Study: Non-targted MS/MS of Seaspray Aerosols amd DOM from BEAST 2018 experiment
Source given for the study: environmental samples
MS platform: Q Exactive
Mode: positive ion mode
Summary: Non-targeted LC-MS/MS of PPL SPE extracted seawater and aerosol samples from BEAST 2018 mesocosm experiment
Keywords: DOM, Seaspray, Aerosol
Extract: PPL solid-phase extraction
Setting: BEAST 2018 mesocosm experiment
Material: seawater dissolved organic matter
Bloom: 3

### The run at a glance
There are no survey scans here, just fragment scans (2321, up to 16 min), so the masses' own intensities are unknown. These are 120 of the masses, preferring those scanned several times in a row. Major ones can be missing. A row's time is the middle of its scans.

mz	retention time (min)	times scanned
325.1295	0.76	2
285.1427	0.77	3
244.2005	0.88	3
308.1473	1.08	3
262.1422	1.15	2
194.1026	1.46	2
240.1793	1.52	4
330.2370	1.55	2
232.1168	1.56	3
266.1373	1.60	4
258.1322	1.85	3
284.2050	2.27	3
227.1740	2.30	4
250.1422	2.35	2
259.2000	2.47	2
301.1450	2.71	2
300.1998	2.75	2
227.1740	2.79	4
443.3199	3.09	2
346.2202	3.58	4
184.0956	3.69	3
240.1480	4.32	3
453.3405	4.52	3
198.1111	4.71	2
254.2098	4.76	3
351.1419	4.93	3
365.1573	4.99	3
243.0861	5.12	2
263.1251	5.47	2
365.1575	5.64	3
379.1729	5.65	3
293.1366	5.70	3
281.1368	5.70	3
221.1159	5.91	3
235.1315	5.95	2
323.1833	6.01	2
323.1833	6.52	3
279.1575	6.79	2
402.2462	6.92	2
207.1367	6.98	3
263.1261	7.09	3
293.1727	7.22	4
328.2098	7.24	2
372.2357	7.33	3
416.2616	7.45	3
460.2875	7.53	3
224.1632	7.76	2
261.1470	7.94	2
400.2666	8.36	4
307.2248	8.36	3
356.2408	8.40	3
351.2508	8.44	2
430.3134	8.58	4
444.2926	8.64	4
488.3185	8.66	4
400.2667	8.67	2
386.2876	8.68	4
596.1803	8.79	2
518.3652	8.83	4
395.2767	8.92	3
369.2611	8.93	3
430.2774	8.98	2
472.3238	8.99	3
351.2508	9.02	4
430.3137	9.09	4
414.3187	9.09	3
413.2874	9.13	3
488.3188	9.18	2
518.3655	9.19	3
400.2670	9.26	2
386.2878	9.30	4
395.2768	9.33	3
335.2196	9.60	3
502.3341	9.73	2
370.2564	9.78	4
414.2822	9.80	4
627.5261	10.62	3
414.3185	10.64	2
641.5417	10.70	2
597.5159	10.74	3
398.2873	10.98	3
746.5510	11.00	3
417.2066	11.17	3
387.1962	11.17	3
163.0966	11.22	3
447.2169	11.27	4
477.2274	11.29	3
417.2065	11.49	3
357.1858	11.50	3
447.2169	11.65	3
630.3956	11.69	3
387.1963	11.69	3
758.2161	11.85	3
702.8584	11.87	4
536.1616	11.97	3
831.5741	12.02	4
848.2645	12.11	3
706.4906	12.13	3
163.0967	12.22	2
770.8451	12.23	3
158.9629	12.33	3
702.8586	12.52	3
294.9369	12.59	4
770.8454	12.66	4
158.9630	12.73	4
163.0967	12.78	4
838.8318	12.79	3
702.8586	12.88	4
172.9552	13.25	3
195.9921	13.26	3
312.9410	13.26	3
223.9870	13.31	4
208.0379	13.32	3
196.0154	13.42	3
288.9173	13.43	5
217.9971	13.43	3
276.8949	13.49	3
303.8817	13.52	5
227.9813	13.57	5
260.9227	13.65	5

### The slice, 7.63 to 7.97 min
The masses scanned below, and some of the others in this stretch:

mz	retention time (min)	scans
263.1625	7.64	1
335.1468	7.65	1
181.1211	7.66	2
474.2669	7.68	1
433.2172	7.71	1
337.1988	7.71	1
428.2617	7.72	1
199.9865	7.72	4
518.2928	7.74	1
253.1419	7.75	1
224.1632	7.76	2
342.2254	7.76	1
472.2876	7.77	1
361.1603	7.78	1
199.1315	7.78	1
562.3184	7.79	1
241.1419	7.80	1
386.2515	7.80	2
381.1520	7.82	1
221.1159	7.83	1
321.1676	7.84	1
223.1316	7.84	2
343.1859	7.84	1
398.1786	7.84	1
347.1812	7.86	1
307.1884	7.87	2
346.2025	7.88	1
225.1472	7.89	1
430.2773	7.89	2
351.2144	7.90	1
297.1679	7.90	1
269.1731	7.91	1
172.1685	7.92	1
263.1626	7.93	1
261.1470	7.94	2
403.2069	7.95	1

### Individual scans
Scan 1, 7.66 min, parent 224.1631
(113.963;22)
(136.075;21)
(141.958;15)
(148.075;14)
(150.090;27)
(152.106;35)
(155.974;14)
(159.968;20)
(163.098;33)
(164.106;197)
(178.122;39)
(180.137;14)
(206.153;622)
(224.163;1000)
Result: Ion C13H22NO2+, likely [M+H]+ of C13H21NO2; structure open.
Annotated peaks: 150.090 C9H12NO+ (C4H10O lost); 152.106 C9H14NO+ (C4H8O lost); 164.106 C10H14NO+ (C3H8O lost); 178.122 C11H16NO+ (C2H6O lost); 206.153 C13H20NO+ (H2O lost); 224.163 C13H22NO2+ (precursor)

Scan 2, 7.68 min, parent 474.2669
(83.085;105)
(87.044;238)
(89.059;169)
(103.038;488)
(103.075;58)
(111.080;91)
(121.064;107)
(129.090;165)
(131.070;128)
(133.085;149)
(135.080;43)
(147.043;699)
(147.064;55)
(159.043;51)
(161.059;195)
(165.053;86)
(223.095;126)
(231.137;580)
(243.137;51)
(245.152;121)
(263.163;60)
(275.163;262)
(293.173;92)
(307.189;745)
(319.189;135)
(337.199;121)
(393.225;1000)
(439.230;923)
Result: Ion C23H40NO9+, likely [M+NH4]+ of C23H36O9; structure open.
Annotated peaks: 83.085 C6H11+; 87.044 C4H7O2+; 89.059 C4H9O2+; 103.038 C4H7O3+; 103.075 C5H11O2+; 111.080 C7H11O+; 121.064 C8H9O+; 129.090 C7H13O2+; 131.070 C6H11O3+; 133.085 C6H13O3+; 135.080 C9H11O+; 147.043 C9H7O2+; 147.064 C6H11O4+; 159.043 C10H7O2+; 161.059 C10H9O2+; 165.053 C9H9O3+; 223.095 C12H15O4+; 231.137 C15H19O2+; 243.137 C16H19O2+; 245.152 C16H21O2+; 263.163 C16H23O3+; 293.173 C17H25O4+ (C6H15NO5 lost); 307.189 C18H27O4+ (C5H13NO5 lost); 337.199 C19H29O5+ (C4H11NO4 lost); 393.225 C22H33O6+; 439.230 C23H35O8+ (H2O + NH3 lost)

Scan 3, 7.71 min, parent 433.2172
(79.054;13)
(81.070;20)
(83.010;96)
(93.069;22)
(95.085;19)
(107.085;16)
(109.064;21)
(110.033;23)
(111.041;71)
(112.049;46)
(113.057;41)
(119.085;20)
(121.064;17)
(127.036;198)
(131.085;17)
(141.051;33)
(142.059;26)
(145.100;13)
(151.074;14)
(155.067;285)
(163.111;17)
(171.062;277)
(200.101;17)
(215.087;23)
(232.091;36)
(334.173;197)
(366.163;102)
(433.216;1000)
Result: Ion C22H34NaO7+, likely [M+Na]+ of C22H34O7; structure open. This ion alone may not settle the call.
Annotated peaks: 79.054 C6H7+; 81.070 C6H9+; 83.010 C2H4NaO2+; 93.069 C7H9+; 95.085 C7H11+; 107.085 C8H11+; 109.064 C7H9O+; 111.041 C4H8NaO2+; 113.057 C4H10NaO2+; 119.085 C9H11+; 121.064 C8H9O+; 127.036 C4H8NaO3+; 131.085 C10H11+; 141.051 C5H10NaO3+; 145.100 C11H13+; 151.074 C9H11O2+; 155.067 C6H12NaO3+; 163.111 C11H15O+; 171.062 C6H12NaO4+; 215.087 C8H16NaO5+; 334.173 C17H27NaO5+•; 366.163 C17H27NaO7+•; 433.216 C22H34NaO7+ (precursor)

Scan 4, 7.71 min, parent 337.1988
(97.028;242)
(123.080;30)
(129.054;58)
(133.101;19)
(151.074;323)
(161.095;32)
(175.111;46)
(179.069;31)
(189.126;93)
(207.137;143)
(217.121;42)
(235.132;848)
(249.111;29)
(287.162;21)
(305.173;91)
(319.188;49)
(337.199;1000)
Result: Ion C19H29O5+, likely [M+H]+ of C19H28O5; structure open.
Annotated peaks: 97.028 C5H5O2+; 129.054 C6H9O3+; 151.074 C9H11O2+ (C10H18O3 lost); 175.111 C12H15O+ (C7H14O4 lost); 189.126 C13H17O+ (C6H12O4 lost); 207.137 C13H19O2+ (C6H10O3 lost); 217.121 C14H17O2+ (C5H12O3 lost); 235.132 C14H19O3+ (C5H10O2 lost); 305.173 C18H25O4+ (CH4O lost); 319.188 C19H27O4+ (H2O lost); 337.199 C19H29O5+ (precursor)

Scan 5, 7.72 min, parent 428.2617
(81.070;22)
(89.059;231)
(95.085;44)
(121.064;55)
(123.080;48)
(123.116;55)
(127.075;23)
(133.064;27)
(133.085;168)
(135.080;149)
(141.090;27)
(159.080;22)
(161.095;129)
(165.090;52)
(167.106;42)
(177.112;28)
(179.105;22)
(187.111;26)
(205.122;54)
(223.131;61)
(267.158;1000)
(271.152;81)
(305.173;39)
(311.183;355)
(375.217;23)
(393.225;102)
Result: Appears at about the same time as scan 3, and the two masses fit one molecule, C22H34O7, as [M+Na]+ there and [M+NH4]+ here. The ion is then C22H38NO7+.
Annotated peaks: 89.059 C4H9O2+; 95.085 C7H11+; 121.064 C8H9O+; 123.080 C8H11O+; 123.116 C9H15+; 133.085 C6H13O3+; 135.080 C9H11O+; 161.095 C11H13O+; 165.090 C10H13O2+; 167.106 C10H15O2+; 205.122 C13H17O2+; 223.131 C13H19O3+; 267.158 C15H23O4+ (C7H15NO3 lost); 271.152 C14H23O5+ (C8H15NO2 lost); 311.183 C17H27O5+ (C5H11NO2 lost); 393.225 C22H33O6+ (H2O + NH3 lost)

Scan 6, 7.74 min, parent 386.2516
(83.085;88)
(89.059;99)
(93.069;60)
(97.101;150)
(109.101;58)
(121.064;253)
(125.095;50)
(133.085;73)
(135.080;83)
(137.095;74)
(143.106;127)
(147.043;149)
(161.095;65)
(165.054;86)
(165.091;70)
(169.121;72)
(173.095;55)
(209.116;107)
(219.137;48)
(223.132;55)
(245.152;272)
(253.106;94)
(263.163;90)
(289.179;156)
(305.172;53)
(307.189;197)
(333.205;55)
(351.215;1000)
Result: Ion C20H36NO6+, likely [M+NH4]+ of C20H32O6; structure open.
Annotated peaks: 83.085 C6H11+; 89.059 C4H9O2+; 93.069 C7H9+; 97.101 C7H13+; 109.101 C8H13+; 121.064 C8H9O+; 125.095 C8H13O+; 133.085 C6H13O3+; 135.080 C9H11O+; 137.095 C9H13O+; 143.106 C8H15O2+; 147.043 C9H7O2+; 161.095 C11H13O+; 165.054 C9H9O3+; 165.091 C10H13O2+; 169.121 C10H17O2+; 173.095 C12H13O+; 209.116 C12H17O3+ (C8H19NO3 lost); 223.132 C13H19O3+ (C7H17NO3 lost); 305.172 C18H25O4+; 307.189 C18H27O4+; 351.215 C20H31O5+ (H2O + NH3 lost)

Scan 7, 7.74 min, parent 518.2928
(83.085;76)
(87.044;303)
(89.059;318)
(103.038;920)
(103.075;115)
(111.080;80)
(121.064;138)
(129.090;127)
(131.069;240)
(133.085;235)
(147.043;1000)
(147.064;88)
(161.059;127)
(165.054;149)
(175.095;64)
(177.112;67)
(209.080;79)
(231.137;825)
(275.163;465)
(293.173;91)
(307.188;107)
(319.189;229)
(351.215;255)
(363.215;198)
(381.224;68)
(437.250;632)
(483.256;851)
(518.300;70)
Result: Ion C25H44NO10+, likely [M+NH4]+ of C25H40O10; structure open.
Annotated peaks: 83.085 C6H11+; 87.044 C4H7O2+; 89.059 C4H9O2+; 103.038 C4H7O3+; 103.075 C5H11O2+; 111.080 C7H11O+; 121.064 C8H9O+; 129.090 C7H13O2+; 131.069 C6H11O3+; 133.085 C6H13O3+; 147.043 C9H7O2+; 147.064 C6H11O4+; 161.059 C10H9O2+; 165.054 C9H9O3+; 175.095 C8H15O4+; 209.080 C11H13O4+; 231.137 C15H19O2+; 275.163 C17H23O3+; 293.173 C17H25O4+; 307.188 C18H27O4+; 351.215 C20H31O5+ (C5H13NO5 lost); 381.224 C21H33O6+ (C4H11NO4 lost); 437.250 C24H37O7+; 483.256 C25H39O9+ (H2O + NH3 lost)

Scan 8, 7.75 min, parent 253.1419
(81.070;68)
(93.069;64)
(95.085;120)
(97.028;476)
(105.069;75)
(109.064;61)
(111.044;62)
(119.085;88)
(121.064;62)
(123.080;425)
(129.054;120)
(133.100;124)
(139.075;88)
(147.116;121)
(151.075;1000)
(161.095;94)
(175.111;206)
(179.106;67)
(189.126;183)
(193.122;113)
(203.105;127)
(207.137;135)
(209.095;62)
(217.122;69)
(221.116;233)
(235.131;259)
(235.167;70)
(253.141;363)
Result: Ion C14H21O4+, likely [M+H]+ of C14H20O4; structure open.
Annotated peaks: 81.070 C6H9+ (C8H12O4 lost); 93.069 C7H9+ (C7H12O4 lost); 95.085 C7H11+ (C7H10O4 lost); 97.028 C5H5O2+ (C9H16O2 lost); 105.069 C8H9+ (C6H12O4 lost); 109.064 C7H9O+ (C7H12O3 lost); 111.044 C6H7O2+ (C8H14O2 lost); 119.085 C9H11+ (C5H10O4 lost); 121.064 C8H9O+ (C6H12O3 lost); 123.080 C8H11O+ (C6H10O3 lost); 129.054 C6H9O3+ (C8H12O lost); 133.100 C10H13+ (C4H8O4 lost); 139.075 C8H11O2+ (C6H10O2 lost); 147.116 C11H15+ (C3H6O4 lost); 151.075 C9H11O2+ (C5H10O2 lost); 161.095 C11H13O+ (C3H8O3 lost); 175.111 C12H15O+ (C2H6O3 lost); 179.106 C11H15O2+ (C3H6O2 lost); 189.126 C13H17O+ (CH2O2 + H2O lost); 193.122 C12H17O2+ (C2H4O2 lost); 203.105 C13H15O2+; 207.137 C13H19O2+ (CH2O2 lost); 221.116 C13H17O3+ (CH4O lost); 235.131 C14H19O3+ (H2O lost); 253.141 C14H21O4+ (precursor)

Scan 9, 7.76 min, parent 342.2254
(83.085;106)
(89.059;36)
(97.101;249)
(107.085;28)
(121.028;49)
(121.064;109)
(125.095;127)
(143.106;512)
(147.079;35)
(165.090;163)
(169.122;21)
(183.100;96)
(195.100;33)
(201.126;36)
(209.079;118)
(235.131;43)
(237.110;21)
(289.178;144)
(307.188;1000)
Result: Ion C18H32NO5+, likely [M+NH4]+ of C18H28O5; structure open.
Annotated peaks: 83.085 C6H11+; 97.101 C7H13+; 121.028 C7H5O2+; 121.064 C8H9O+; 125.095 C8H13O+; 143.106 C8H15O2+ (C10H17NO3 lost); 165.090 C10H13O2+ (C8H19NO3 lost); 183.100 C10H15O3+ (C8H17NO2 lost); 289.178 C18H25O3+ (2 H2O + NH3 lost); 307.188 C18H27O4+ (H2O + NH3 lost)

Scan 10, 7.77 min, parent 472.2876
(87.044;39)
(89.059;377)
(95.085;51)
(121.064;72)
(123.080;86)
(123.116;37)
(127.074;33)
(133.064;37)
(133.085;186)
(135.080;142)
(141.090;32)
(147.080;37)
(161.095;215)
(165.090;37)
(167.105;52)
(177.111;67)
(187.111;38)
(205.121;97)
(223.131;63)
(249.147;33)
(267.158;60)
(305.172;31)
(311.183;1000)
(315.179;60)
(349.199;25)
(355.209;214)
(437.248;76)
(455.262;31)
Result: Ion C24H42NO8+, likely [M+NH4]+ of C24H38O8; structure open.
Annotated peaks: 89.059 C4H9O2+; 95.085 C7H11+; 121.064 C8H9O+; 123.080 C8H11O+; 133.085 C6H13O3+; 135.080 C9H11O+; 161.095 C11H13O+; 167.105 C10H15O2+; 177.111 C8H17O4+; 205.121 C13H17O2+; 223.131 C13H19O3+; 267.158 C15H23O4+; 311.183 C17H27O5+ (C7H15NO3 lost); 315.179 C16H27O6+ (C8H15NO2 lost); 355.209 C19H31O6+ (C5H11NO2 lost)

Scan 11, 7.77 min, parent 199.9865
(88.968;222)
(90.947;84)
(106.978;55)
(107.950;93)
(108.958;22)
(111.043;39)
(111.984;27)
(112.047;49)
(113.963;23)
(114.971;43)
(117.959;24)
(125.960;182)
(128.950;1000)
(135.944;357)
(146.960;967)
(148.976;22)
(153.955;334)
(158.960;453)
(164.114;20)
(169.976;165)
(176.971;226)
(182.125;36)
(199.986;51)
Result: Likely inorganic or metal-containing ion.

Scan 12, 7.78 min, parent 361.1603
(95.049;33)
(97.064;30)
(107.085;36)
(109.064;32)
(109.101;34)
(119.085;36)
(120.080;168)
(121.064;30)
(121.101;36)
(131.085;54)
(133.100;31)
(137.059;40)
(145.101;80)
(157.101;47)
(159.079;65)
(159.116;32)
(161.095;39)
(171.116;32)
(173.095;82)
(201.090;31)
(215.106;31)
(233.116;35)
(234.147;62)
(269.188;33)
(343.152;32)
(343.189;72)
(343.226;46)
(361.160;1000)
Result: Small ions: 171.116 C13H15+, 159.116 C12H15+, 157.101 C12H13+, 145.101 C11H13+, 137.059 C8H9O2+, 133.100 C10H13+, 131.085 C10H11+, 121.101 C9H13+, 121.064 C8H9O+, 120.080 C8H10N+, 119.085 C9H11+, 109.101 C8H13+, 109.064 C7H9O+, 107.085 C8H11+, 97.064 C6H9O+, 95.049 C6H7O+.

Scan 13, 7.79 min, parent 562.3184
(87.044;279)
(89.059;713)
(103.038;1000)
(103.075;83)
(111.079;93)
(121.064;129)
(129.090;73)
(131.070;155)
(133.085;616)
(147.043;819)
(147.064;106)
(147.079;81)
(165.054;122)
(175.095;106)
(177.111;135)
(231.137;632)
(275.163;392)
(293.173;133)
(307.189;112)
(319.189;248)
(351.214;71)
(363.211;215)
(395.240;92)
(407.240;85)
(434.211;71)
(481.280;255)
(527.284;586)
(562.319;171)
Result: Ion C27H48NO11+, likely [M+NH4]+ of C27H44O11; structure open.
Annotated peaks: 87.044 C4H7O2+; 89.059 C4H9O2+; 103.038 C4H7O3+; 103.075 C5H11O2+; 111.079 C7H11O+; 121.064 C8H9O+; 129.090 C7H13O2+; 131.070 C6H11O3+; 133.085 C6H13O3+; 147.043 C9H7O2+; 147.064 C6H11O4+; 147.079 C10H11O+; 165.054 C9H9O3+; 175.095 C8H15O4+; 177.111 C8H17O4+; 231.137 C15H19O2+; 275.163 C17H23O3+; 293.173 C17H25O4+; 307.189 C18H27O4+; 351.214 C20H31O5+; 395.240 C22H35O6+ (C5H13NO5 lost); 562.319 C27H48NO11+ (precursor)

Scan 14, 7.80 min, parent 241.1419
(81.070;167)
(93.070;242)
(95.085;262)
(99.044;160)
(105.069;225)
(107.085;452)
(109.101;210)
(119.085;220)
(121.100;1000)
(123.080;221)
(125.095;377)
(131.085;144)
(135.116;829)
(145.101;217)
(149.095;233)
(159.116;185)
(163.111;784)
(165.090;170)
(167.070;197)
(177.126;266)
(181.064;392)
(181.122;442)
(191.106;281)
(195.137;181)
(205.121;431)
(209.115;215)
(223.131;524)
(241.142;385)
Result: Ion C13H21O4+, likely [M+H]+ of C13H20O4; structure open.
Annotated peaks: 81.070 C6H9+ (C7H12O4 lost); 93.070 C7H9+ (C6H12O4 lost); 95.085 C7H11+ (C6H10O4 lost); 99.044 C5H7O2+ (C8H14O2 lost); 105.069 C8H9+ (C5H12O4 lost); 107.085 C8H11+ (C5H10O4 lost); 109.101 C8H13+ (C5H8O4 lost); 119.085 C9H11+ (C4H10O4 lost); 121.100 C9H13+ (C4H8O4 lost); 123.080 C8H11O+ (C5H10O3 lost); 125.095 C8H13O+ (C5H8O3 lost); 131.085 C10H11+; 135.116 C10H15+ (C3H6O4 lost); 145.101 C11H13+; 149.095 C10H13O+ (C3H8O3 lost); 159.116 C12H15+; 163.111 C11H15O+ (C2H6O3 lost); 165.090 C10H13O2+ (C3H8O2 lost); 167.070 C9H11O3+ (C4H10O lost); 177.126 C12H17O+ (CH2O2 + H2O lost); 181.122 C11H17O2+ (C2H4O2 lost); 191.106 C12H15O2+; 195.137 C12H19O2+ (CH2O2 lost); 205.121 C13H17O2+ (2 H2O lost); 209.115 C12H17O3+ (CH4O lost); 223.131 C13H19O3+ (H2O lost); 241.142 C13H21O4+ (precursor)

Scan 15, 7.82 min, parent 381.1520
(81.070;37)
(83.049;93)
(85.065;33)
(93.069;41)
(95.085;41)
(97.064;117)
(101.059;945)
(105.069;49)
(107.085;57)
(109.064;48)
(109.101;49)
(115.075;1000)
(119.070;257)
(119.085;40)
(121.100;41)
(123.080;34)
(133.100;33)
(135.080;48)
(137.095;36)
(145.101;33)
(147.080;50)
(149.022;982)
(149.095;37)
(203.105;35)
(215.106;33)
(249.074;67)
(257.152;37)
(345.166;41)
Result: Ion C19H25O8+, likely [M+H]+ of C19H24O8; structure open.
Annotated peaks: 83.049 C5H7O+; 93.069 C7H9+; 95.085 C7H11+; 97.064 C6H9O+; 101.059 C5H9O2+; 105.069 C8H9+; 107.085 C8H11+; 109.064 C7H9O+; 109.101 C8H13+; 115.075 C6H11O2+; 119.070 C5H11O3+; 121.100 C9H13+; 135.080 C9H11O+; 147.080 C10H11O+; 149.022 C8H5O3+; 249.074 C13H13O5+ (C6H12O3 lost)

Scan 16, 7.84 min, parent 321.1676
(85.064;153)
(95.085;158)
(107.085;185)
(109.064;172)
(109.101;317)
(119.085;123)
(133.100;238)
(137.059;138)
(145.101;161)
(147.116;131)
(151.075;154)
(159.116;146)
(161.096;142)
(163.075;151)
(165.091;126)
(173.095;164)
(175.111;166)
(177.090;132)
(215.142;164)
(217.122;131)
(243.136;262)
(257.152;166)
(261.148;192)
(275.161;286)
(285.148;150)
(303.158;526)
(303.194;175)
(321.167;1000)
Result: Ion C18H25O5+, likely [M+H]+ of C18H24O5; structure open.
Annotated peaks: 85.064 C5H9O+; 95.085 C7H11+; 107.085 C8H11+; 109.064 C7H9O+; 109.101 C8H13+; 119.085 C9H11+; 133.100 C10H13+ (C8H12O5 lost); 137.059 C8H9O2+ (C10H16O3 lost); 145.101 C11H13+ (C7H12O5 lost); 147.116 C11H15+ (C7H10O5 lost); 151.075 C9H11O2+ (C9H14O3 lost); 159.116 C12H15+ (C6H10O5 lost); 161.096 C11H13O+ (C7H12O4 lost); 163.075 C10H11O2+ (C8H14O3 lost); 165.091 C10H13O2+ (C8H12O3 lost); 173.095 C12H13O+ (C6H12O4 lost); 175.111 C12H15O+ (C6H10O4 lost); 177.090 C11H13O2+ (C7H12O3 lost); 215.142 C15H19O+ (C3H6O4 lost); 243.136 C16H19O2+ (C2H6O3 lost); 257.152 C17H21O2+ (CH2O2 + H2O lost); 303.158 C18H23O4+ (H2O lost); 321.167 C18H25O5+ (precursor)

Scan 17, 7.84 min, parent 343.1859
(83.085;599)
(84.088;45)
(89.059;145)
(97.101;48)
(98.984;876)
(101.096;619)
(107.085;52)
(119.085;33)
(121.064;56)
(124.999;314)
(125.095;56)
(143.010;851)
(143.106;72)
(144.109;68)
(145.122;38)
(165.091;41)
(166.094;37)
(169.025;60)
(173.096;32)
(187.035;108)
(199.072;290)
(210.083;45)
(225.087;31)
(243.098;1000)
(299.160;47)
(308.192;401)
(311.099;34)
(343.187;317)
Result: [M+H]+ of C14H31O7P; a weak lead is bis(2-butoxyethyl) 2-hydroxyethyl phosphate, CCCCOCCOP(=O)(OCCO)OCCOCCCC or something close to it.
Annotated peaks: 83.085 C6H11+; 89.059 C4H9O2+; 97.101 C7H13+; 98.984 H4O4P+; 101.096 C6H13O+; 107.085 C8H11+; 121.064 C8H9O+; 124.999 C2H6O4P+; 125.095 C8H13O+; 143.010 C2H8O5P+; 143.106 C8H15O2+; 165.091 C10H13O2+; 169.025 C4H10O5P+ (C10H22O2 lost); 187.035 C4H12O6P+ (C10H20O lost); 199.072 C6H16O5P+ (C8H16O2 lost); 243.098 C8H20O6P+ (C6H12O lost); 299.160 C12H28O6P+ (C2H4O lost); 343.187 C14H32O7P+ (precursor)
Chance of each structure for C14H31O7P [M+H]+: bis(2-butoxyethyl) 2-hydroxyethyl phosphate, CCCCOCCOP(=O)(OCCO)OCCOCCCC, p=0.47; CCCCOCCOCCOP(=O)(O)OCCOCCCC (in silico), p=0.05; none of these, p=0.48

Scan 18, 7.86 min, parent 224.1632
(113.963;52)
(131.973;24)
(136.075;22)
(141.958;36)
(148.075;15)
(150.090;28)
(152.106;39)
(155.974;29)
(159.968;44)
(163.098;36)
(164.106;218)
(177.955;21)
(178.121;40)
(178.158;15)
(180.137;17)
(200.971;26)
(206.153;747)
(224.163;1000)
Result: Ion C13H22NO2+, likely [M+H]+ of C13H21NO2; structure open.
Annotated peaks: 152.106 C9H14NO+ (C4H8O lost); 164.106 C10H14NO+ (C3H8O lost); 178.121 C11H16NO+ (C2H6O lost); 206.153 C13H20NO+ (H2O lost); 224.163 C13H22NO2+ (precursor)

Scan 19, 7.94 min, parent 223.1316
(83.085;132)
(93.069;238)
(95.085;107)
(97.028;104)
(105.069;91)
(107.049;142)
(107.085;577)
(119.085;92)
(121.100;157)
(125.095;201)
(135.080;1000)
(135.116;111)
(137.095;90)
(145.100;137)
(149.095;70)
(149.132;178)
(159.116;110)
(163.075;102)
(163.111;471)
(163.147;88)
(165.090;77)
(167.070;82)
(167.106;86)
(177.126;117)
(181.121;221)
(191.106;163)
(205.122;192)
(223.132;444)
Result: The ion is C13H19O3+.
Annotated peaks: 83.085 C6H11+ (C7H8O3 lost); 93.069 C7H9+ (C6H10O3 lost); 95.085 C7H11+ (C6H8O3 lost); 97.028 C5H5O2+ (C8H14O lost); 105.069 C8H9+ (C5H10O3 lost); 107.049 C7H7O+ (C6H12O2 lost); 107.085 C8H11+ (C5H8O3 lost); 119.085 C9H11+ (C4H8O3 lost); 121.100 C9H13+ (C4H6O3 lost); 125.095 C8H13O+ (C5H6O2 lost); 135.080 C9H11O+ (C4H8O2 lost); 135.116 C10H15+ (C3H4O3 lost); 137.095 C9H13O+ (C4H6O2 lost); 145.100 C11H13+ (C2H6O3 lost); 149.095 C10H13O+ (C3H6O2 lost); 149.132 C11H17+ (C2H2O3 lost); 159.116 C12H15+ (CH2O2 + H2O lost); 163.075 C10H11O2+ (C3H8O lost); 163.111 C11H15O+ (C2H4O2 lost); 165.090 C10H13O2+ (C3H6O lost); 167.070 C9H11O3+ (C4H8 lost); 167.106 C10H15O2+ (C3H4O lost); 177.126 C12H17O+ (CH2O2 lost); 181.121 C11H17O2+ (C2H2O lost); 191.106 C12H15O2+ (CH4O lost); 205.122 C13H17O2+ (H2O lost); 223.132 C13H19O3+ (precursor)

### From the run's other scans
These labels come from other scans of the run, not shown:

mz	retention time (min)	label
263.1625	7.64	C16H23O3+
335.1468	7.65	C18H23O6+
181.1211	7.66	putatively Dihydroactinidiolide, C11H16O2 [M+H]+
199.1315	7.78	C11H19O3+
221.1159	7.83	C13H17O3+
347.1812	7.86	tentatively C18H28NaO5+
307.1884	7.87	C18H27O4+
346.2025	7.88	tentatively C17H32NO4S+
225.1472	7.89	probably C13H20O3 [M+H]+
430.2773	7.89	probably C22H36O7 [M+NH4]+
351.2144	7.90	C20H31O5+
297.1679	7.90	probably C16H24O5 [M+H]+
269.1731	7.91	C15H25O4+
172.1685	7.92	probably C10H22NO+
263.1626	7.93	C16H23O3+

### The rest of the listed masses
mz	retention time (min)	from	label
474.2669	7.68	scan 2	probably C23H36O9 [M+NH4]+
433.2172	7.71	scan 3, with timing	probably [M+Na]+ of the molecule that gives 428.2617 (C22H34O7)
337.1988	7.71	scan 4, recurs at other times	probably C19H28O5 [M+H]+ (perhaps background, or a peak's tail)
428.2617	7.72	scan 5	probably C22H34O7 [M+NH4]+
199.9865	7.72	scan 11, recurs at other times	probably an inorganic or metal-containing ion (perhaps background, or a peak's tail)
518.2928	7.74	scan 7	probably C25H40O10 [M+NH4]+
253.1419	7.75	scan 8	probably C14H20O4 [M+H]+
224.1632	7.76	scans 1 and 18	probably C13H21NO2 [M+H]+
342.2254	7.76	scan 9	probably C18H28O5 [M+NH4]+
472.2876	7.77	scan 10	probably C24H38O8 [M+NH4]+
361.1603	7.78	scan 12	unknown
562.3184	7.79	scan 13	probably C27H44O11 [M+NH4]+
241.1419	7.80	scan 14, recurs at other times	probably C13H20O4 [M+H]+ (perhaps background, or a peak's tail)
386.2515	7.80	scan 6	probably C20H32O6 [M+NH4]+
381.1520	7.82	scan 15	probably C19H24O8 [M+H]+
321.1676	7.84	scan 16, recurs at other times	probably C18H24O5 [M+H]+ (perhaps background, or a peak's tail)
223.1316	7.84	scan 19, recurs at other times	C13H19O3+ (perhaps background, or a peak's tail)
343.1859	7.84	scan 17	tentatively bis(2-butoxyethyl) 2-hydroxyethyl phosphate or an isomer, C14H31O7P [M+H]+, usually a lab contaminant
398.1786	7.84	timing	probably [M+NH4]+ of the molecule that gives 381.1520 (C19H24O8)
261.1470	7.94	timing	probably [M+H-2H2O]+ of the molecule that gives 297.1679 (C16H24O5)
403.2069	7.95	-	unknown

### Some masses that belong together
- At 7.72 min, 2 masses probably come from one molecule, C22H34O7: 428.2617 [M+NH4]+ and 433.2172 [M+Na]+.
- At 7.82 min, 2 masses probably come from one molecule, C19H24O8: 381.1520 [M+H]+ and 398.1786 [M+NH4]+.
- At 7.90 min, 2 masses probably come from one molecule, C16H24O5: 297.1679 [M+H]+ and 261.1470 [M+H-2H2O]+.